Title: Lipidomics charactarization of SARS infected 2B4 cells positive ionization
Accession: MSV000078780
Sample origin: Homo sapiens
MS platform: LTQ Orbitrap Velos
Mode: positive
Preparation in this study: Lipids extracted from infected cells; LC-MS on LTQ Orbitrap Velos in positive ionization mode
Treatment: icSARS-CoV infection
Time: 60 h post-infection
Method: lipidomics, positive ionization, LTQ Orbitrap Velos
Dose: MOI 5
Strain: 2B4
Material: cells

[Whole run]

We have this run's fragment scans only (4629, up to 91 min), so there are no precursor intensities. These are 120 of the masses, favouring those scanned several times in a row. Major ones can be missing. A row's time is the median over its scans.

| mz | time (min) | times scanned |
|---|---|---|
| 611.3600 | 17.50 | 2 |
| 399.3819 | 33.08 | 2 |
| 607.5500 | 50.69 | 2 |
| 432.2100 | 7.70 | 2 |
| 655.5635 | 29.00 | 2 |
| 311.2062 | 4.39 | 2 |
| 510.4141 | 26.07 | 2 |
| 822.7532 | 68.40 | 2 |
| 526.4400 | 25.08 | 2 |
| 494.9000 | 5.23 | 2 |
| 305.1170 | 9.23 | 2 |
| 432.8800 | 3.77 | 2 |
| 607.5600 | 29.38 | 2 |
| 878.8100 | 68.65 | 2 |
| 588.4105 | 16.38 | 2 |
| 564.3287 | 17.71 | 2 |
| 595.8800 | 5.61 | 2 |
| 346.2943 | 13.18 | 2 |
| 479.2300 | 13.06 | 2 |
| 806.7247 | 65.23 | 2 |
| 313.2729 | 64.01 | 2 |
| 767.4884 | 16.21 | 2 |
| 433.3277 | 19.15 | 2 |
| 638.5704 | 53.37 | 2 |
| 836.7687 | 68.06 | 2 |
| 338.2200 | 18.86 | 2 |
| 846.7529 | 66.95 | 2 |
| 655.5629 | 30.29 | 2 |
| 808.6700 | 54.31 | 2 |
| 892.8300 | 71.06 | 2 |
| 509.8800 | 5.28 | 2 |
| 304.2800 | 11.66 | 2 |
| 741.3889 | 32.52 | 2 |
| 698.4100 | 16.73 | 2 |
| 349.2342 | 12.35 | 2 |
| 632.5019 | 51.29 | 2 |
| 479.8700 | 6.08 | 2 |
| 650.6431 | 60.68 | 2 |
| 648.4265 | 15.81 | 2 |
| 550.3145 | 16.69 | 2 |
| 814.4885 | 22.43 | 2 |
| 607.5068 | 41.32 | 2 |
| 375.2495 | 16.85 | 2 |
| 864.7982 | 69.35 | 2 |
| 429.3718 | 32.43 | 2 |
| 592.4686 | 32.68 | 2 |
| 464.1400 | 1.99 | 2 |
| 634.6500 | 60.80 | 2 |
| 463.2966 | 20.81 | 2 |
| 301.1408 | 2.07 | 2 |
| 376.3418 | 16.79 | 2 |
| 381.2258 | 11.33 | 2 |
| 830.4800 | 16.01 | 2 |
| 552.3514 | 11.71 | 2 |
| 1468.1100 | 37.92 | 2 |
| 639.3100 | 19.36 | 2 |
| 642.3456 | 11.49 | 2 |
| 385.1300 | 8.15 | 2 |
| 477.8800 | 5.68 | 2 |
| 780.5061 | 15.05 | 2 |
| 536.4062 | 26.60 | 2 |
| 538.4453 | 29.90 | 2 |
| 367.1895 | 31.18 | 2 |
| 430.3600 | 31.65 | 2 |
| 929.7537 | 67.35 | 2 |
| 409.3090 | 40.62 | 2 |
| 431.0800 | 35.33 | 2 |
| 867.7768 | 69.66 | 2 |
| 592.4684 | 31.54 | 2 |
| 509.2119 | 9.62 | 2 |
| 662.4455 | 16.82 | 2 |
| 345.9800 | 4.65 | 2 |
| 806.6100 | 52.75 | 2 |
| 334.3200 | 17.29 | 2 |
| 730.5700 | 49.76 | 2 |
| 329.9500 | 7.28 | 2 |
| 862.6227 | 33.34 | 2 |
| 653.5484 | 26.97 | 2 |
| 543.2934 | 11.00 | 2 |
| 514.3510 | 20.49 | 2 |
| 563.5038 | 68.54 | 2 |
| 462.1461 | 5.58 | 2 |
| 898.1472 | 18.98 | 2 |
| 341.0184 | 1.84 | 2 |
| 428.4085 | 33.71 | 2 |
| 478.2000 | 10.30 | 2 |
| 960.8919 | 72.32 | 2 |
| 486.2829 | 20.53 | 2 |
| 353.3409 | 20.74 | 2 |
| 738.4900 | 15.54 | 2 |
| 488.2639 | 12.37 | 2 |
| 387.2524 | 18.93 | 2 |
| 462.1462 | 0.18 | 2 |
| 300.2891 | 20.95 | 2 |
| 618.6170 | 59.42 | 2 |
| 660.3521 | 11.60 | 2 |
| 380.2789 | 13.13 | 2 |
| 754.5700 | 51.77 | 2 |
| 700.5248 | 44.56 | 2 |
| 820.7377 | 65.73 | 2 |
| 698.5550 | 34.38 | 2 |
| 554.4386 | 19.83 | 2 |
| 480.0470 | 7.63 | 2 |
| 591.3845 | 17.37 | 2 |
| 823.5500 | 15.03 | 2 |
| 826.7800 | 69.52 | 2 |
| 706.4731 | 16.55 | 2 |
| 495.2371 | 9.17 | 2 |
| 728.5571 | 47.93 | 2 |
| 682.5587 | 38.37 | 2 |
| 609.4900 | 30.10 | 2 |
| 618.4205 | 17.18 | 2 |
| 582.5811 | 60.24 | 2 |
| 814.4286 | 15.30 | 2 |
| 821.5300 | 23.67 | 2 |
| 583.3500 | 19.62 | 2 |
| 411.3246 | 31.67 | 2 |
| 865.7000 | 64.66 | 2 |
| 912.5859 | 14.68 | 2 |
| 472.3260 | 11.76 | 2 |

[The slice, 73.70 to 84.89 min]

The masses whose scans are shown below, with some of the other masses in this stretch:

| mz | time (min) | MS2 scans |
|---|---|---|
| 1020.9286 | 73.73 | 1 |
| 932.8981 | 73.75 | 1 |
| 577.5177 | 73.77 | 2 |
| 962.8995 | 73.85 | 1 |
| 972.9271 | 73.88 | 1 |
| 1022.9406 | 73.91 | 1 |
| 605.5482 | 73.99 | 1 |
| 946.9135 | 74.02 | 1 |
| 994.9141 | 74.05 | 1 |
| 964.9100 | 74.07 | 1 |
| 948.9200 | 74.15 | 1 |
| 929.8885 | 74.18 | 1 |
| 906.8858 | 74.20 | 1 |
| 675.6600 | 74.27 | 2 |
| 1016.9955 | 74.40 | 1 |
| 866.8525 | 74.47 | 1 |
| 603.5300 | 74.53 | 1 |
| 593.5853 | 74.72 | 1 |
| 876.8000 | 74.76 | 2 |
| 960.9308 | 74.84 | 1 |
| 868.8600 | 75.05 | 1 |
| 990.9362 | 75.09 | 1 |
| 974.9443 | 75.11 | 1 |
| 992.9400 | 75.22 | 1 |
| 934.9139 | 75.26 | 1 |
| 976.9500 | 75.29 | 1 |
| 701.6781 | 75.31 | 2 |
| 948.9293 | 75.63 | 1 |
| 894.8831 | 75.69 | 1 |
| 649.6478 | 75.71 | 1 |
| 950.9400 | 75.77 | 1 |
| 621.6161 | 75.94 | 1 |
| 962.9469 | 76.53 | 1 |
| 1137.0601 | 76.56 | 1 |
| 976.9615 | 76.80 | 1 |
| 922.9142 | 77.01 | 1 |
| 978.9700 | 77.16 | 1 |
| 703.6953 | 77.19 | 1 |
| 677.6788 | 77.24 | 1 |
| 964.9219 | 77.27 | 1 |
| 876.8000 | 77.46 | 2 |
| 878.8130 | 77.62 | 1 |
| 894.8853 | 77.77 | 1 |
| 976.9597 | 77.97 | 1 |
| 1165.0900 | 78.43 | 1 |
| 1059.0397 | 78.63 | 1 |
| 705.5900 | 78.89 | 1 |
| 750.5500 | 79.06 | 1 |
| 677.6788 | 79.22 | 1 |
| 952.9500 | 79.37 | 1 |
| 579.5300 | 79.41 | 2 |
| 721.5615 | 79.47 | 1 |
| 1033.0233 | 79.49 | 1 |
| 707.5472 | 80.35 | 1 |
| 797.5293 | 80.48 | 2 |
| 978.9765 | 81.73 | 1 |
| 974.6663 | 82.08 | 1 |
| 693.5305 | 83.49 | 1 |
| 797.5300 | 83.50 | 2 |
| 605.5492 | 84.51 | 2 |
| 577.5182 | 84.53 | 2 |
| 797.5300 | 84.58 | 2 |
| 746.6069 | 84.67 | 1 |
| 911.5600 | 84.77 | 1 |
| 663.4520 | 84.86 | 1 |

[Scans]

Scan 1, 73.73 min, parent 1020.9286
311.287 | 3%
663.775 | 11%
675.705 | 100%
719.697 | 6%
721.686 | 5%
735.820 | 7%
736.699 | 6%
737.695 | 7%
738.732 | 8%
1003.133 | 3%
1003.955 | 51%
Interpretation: Ion formula probably C67H122NO5+. This ion alone may not settle the call.

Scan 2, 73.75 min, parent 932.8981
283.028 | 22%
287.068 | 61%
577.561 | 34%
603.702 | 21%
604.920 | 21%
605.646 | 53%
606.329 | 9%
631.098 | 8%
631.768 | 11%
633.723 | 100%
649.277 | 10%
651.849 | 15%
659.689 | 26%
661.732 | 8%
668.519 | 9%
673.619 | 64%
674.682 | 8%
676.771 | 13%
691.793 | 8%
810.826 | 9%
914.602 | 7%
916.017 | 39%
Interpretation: Ion formula probably C60H118NO5+.

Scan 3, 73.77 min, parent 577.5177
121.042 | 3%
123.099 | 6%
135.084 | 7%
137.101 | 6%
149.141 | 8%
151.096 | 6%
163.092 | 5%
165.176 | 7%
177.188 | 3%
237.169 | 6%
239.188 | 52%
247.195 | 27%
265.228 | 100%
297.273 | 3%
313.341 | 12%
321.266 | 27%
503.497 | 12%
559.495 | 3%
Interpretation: Ion formula probably C37H69O4+. A better scan would help confirm this. Much of the strong signal is not assigned to this ion.

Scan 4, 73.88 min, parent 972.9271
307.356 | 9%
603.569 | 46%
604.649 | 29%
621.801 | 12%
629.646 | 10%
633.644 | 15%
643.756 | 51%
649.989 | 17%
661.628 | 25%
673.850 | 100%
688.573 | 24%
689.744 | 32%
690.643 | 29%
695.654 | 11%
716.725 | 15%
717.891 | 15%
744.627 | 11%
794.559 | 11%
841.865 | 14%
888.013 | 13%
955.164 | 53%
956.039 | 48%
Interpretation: The ion is C63H122NO5+. A better scan would help confirm this.

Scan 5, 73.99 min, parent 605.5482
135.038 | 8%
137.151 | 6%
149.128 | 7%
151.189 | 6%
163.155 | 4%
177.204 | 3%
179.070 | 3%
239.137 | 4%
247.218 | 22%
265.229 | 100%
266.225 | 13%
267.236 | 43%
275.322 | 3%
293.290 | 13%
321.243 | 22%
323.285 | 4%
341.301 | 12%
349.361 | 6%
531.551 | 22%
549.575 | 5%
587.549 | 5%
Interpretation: Ion formula probably C39H73O4+. A better scan would help confirm this.

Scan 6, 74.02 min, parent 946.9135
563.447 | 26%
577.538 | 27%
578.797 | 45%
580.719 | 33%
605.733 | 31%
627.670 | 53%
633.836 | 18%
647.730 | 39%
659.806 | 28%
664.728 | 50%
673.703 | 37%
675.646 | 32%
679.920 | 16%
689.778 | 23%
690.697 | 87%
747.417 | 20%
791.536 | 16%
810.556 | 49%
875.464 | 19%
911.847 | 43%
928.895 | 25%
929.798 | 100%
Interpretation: Ion formula probably C61H120NO5+. A better scan would help confirm this.

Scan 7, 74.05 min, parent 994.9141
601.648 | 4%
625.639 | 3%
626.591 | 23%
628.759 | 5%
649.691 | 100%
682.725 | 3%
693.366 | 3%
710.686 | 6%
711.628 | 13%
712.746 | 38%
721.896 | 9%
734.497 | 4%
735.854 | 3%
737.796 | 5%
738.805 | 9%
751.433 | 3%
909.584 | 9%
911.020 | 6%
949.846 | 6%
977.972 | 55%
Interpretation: Ion formula probably C63H121NNaO5+. This ion alone may not settle the call.

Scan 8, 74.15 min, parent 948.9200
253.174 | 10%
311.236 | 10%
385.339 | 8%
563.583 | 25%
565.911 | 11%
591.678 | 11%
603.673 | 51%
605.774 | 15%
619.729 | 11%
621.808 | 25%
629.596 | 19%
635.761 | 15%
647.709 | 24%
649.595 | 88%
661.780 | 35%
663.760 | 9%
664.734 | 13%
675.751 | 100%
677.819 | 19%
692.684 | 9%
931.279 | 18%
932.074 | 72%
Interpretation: Ion formula probably C61H120NO5+. What was isolated is the M+2 isotope of that ion.

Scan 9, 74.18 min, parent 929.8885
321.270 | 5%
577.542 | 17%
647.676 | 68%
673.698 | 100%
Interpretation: Ion formula probably C61H117O5+. This ion alone may not settle the call. Much of the strong signal is not assigned to this ion.

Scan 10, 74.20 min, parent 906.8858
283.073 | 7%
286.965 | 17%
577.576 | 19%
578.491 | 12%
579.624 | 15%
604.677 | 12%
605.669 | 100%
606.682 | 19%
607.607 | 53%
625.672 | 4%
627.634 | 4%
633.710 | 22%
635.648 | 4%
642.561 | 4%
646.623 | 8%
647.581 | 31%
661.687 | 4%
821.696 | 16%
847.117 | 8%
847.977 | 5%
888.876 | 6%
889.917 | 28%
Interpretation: Ion formula probably C58H116NO5+. A better scan would help confirm this.

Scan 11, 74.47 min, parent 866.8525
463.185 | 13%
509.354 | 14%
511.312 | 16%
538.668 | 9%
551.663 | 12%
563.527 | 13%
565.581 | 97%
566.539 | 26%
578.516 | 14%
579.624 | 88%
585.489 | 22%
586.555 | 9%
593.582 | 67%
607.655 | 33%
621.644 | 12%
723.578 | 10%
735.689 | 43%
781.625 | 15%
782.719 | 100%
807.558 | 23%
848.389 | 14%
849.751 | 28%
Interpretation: Ion formula probably C55H112NO5+. A better scan would help confirm this.

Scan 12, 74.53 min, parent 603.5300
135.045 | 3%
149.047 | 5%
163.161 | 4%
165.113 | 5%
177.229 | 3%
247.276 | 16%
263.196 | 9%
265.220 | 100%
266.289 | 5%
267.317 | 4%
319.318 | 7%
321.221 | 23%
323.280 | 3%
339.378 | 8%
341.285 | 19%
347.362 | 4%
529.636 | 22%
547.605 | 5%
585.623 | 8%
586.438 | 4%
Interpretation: Ion formula probably C39H71O4+. A better scan would help confirm this. Much of the strong signal is not assigned to this ion.

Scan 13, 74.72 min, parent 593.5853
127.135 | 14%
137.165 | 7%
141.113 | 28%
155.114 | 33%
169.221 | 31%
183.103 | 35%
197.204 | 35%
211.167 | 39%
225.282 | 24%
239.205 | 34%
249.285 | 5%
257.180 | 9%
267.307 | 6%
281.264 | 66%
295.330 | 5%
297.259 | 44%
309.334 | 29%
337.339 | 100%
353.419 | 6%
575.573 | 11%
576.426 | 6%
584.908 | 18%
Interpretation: Ion formula probably C39H77O3+. A better scan would help confirm this. Much of the strong signal is not assigned to this ion.

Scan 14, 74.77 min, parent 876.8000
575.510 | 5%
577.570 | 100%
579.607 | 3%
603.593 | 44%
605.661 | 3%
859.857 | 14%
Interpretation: The ion is C55H106NO6+. A better scan would help confirm this.

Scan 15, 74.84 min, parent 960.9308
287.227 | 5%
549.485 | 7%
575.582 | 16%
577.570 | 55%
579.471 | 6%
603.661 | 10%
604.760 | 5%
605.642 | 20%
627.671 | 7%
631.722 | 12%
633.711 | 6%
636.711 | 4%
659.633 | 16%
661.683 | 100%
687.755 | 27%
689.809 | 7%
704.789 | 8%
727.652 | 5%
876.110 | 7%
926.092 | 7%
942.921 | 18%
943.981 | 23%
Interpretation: Ion formula probably C62H122NO5+.

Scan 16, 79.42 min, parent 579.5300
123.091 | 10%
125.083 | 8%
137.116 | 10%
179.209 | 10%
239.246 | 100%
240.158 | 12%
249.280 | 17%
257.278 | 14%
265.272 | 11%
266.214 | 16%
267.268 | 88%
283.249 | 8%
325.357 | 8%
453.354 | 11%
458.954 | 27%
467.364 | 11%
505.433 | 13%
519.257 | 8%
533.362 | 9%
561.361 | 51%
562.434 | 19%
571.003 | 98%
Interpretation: The ion is C37H71O4+. A better scan would help confirm this.

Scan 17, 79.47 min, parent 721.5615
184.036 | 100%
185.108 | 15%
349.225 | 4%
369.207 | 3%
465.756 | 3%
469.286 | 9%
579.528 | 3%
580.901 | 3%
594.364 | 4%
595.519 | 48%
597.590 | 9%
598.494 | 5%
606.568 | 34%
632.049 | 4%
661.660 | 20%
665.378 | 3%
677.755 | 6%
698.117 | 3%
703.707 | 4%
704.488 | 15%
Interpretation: Candidate ion formulas, none certain: C42H78N2O5P+, score 0.13. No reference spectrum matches.

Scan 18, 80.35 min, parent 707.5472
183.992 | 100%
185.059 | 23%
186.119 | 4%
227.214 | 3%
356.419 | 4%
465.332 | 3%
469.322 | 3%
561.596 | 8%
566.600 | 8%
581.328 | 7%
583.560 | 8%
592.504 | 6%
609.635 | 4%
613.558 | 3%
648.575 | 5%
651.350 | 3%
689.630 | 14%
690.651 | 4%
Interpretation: Candidate ion formulas, none certain: C39H81O6P2+, score 0.17. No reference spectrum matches.

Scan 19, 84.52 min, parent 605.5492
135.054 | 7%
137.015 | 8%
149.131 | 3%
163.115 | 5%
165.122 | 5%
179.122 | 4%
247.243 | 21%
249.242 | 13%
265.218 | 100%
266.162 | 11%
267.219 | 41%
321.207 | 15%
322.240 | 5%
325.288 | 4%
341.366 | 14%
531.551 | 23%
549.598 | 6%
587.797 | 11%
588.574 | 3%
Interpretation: Ion formula probably C39H73O4+.

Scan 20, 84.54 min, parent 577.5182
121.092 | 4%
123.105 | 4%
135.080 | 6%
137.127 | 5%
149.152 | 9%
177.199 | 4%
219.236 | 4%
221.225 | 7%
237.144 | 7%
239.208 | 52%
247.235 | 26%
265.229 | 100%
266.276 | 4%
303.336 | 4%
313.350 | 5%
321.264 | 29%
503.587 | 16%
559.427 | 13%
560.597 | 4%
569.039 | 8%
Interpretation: The ion is C37H69O4+. A better scan would help confirm this. Much of the strong signal is not assigned to this ion.

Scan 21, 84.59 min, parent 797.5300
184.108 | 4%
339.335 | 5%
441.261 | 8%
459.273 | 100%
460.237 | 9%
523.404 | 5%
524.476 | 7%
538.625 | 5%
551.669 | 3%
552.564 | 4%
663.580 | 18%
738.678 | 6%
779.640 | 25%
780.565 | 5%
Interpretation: Likely formula C42H79O10P ([M+Na]+, ion C42H79NaO10P+). Class: Glycerophospholipids. A better scan would help confirm this.
Peak assignments:
441.261 = C20H42O8P+

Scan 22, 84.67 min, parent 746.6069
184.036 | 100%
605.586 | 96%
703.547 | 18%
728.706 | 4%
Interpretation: Candidate ion formulas, none certain: C42H85NO7P+, score 0.21. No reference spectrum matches.

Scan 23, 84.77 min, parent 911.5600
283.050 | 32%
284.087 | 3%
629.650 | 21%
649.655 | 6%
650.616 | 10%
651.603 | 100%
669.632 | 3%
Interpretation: Tentatively the lipid PI 38:3 (C47H85O13P, [M+Na]+). A better scan would help confirm this.
Peak assignments:
651.603 = C43H80NaO2+

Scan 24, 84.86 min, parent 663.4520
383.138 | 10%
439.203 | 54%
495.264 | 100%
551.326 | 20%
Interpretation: Likely Tris(2,4-di-tert-butylphenyl)phosphate, CC(C)(C)c1ccc(OP(=O)(Oc2ccc(C(C)(C)C)cc2C(C)(C)C)Oc2ccc(C(C)(C)C)cc2C(C)(C)C)c(C(C)(C)C)c1 or a close isomer (C42H63O4P, [M+H]+). Class: Organic phosphoric acids and derivatives.
Possible structures for C42H63O4P [M+H]+ (probability):
Tris(2,4-di-tert-butylphenyl)phosphate, CC(C)(C)c1ccc(OP(=O)(Oc2ccc(C(C)(C)C)cc2C(C)(C)C)Oc2ccc(C(C)(C)C)cc2C(C)(C)C)c(C(C)(C)C)c1: 43%
tris(3,5-ditert-butylphenyl) phosphate, CC(C)(C)c1cc(OP(=O)(Oc2cc(C(C)(C)C)cc(C(C)(C)C)c2)Oc2cc(C(C)(C)C)cc(C(C)(C)C)c2)cc(C(C)(C)C)c1: 3%
something else: 54%
Peak assignments:
439.203 = C26H32O4P+
495.264 = C30H40O4P+
551.326 = C34H48O4P+

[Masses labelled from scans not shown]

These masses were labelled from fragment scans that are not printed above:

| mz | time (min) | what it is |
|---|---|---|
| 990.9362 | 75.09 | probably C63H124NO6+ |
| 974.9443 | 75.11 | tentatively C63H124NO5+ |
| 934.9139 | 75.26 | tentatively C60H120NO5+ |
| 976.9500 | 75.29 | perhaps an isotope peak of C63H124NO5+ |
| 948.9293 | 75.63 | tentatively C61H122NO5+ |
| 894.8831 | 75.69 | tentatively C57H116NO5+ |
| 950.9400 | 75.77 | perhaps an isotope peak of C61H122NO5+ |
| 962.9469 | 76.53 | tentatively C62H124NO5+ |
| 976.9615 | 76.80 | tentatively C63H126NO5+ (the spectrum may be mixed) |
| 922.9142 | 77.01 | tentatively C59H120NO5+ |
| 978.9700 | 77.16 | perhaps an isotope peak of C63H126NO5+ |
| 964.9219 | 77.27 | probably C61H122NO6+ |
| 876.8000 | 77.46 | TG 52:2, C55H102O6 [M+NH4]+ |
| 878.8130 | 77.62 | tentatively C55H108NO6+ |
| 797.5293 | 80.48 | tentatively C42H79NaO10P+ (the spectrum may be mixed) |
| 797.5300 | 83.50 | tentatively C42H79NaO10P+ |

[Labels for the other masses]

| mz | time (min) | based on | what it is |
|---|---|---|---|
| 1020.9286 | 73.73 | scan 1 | tentatively C67H122NO5+ |
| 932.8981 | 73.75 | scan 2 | tentatively C60H118NO5+ |
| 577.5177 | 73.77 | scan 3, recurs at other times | tentatively C37H69O4+ (the spectrum may be mixed) (perhaps background, or a peak's tail) |
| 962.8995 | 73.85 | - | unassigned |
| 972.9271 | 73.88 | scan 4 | probably C63H122NO5+ |
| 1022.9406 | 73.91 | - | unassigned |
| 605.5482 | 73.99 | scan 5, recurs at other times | tentatively C39H73O4+ (perhaps background, or a peak's tail) |
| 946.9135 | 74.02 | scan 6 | tentatively C61H120NO5+ |
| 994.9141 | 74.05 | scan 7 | tentatively C63H121NNaO5+ |
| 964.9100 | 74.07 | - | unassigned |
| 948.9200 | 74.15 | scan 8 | perhaps an isotope peak of C61H120NO5+ |
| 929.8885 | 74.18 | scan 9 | tentatively C61H117O5+ (the spectrum may be mixed) |
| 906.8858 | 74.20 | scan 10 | tentatively C58H116NO5+ |
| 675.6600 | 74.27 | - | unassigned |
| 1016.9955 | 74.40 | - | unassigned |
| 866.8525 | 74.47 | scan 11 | tentatively C55H112NO5+ |
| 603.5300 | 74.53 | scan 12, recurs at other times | tentatively C39H71O4+ (the spectrum may be mixed) (perhaps background, or a peak's tail) |
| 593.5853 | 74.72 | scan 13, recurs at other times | tentatively C39H77O3+ (the spectrum may be mixed) (perhaps background, or a peak's tail) |
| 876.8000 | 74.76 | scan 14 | probably C55H106NO6+ |
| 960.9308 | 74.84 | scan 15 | tentatively C62H122NO5+ |
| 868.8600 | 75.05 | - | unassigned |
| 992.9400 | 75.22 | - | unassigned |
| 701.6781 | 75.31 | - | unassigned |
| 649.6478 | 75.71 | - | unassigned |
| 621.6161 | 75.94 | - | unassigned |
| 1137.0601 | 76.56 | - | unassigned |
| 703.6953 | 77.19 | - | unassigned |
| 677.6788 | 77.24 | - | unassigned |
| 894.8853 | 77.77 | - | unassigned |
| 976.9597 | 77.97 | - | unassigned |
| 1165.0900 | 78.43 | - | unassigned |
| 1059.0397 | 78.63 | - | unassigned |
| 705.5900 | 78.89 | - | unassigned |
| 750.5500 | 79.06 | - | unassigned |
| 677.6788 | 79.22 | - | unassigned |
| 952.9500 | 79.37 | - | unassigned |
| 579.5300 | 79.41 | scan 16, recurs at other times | probably C37H71O4+ (perhaps background, or a peak's tail) |
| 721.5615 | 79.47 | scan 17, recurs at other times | unassigned (perhaps background, or a peak's tail) |
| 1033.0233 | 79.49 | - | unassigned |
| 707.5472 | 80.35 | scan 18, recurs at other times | unassigned (perhaps background, or a peak's tail) |
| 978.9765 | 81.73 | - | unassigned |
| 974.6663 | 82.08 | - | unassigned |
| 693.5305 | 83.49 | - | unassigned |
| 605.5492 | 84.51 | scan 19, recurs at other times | tentatively C39H73O4+ (perhaps background, or a peak's tail) |
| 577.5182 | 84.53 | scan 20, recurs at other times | probably C37H69O4+ (the spectrum may be mixed) (perhaps background, or a peak's tail) |
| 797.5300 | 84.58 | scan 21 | probably C42H79O10P [M+Na]+ |
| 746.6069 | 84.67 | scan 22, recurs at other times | unassigned (perhaps background, or a peak's tail) |
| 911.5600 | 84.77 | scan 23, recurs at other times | tentatively PI 38:3, C47H85O13P [M+Na]+ (perhaps background, or a peak's tail) |
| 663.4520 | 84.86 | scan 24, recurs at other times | likely Tris(2,4-di-tert-butylphenyl)phosphate or an isomer, C42H63O4P [M+H]+, usually a lab contaminant (perhaps background, or a peak's tail) |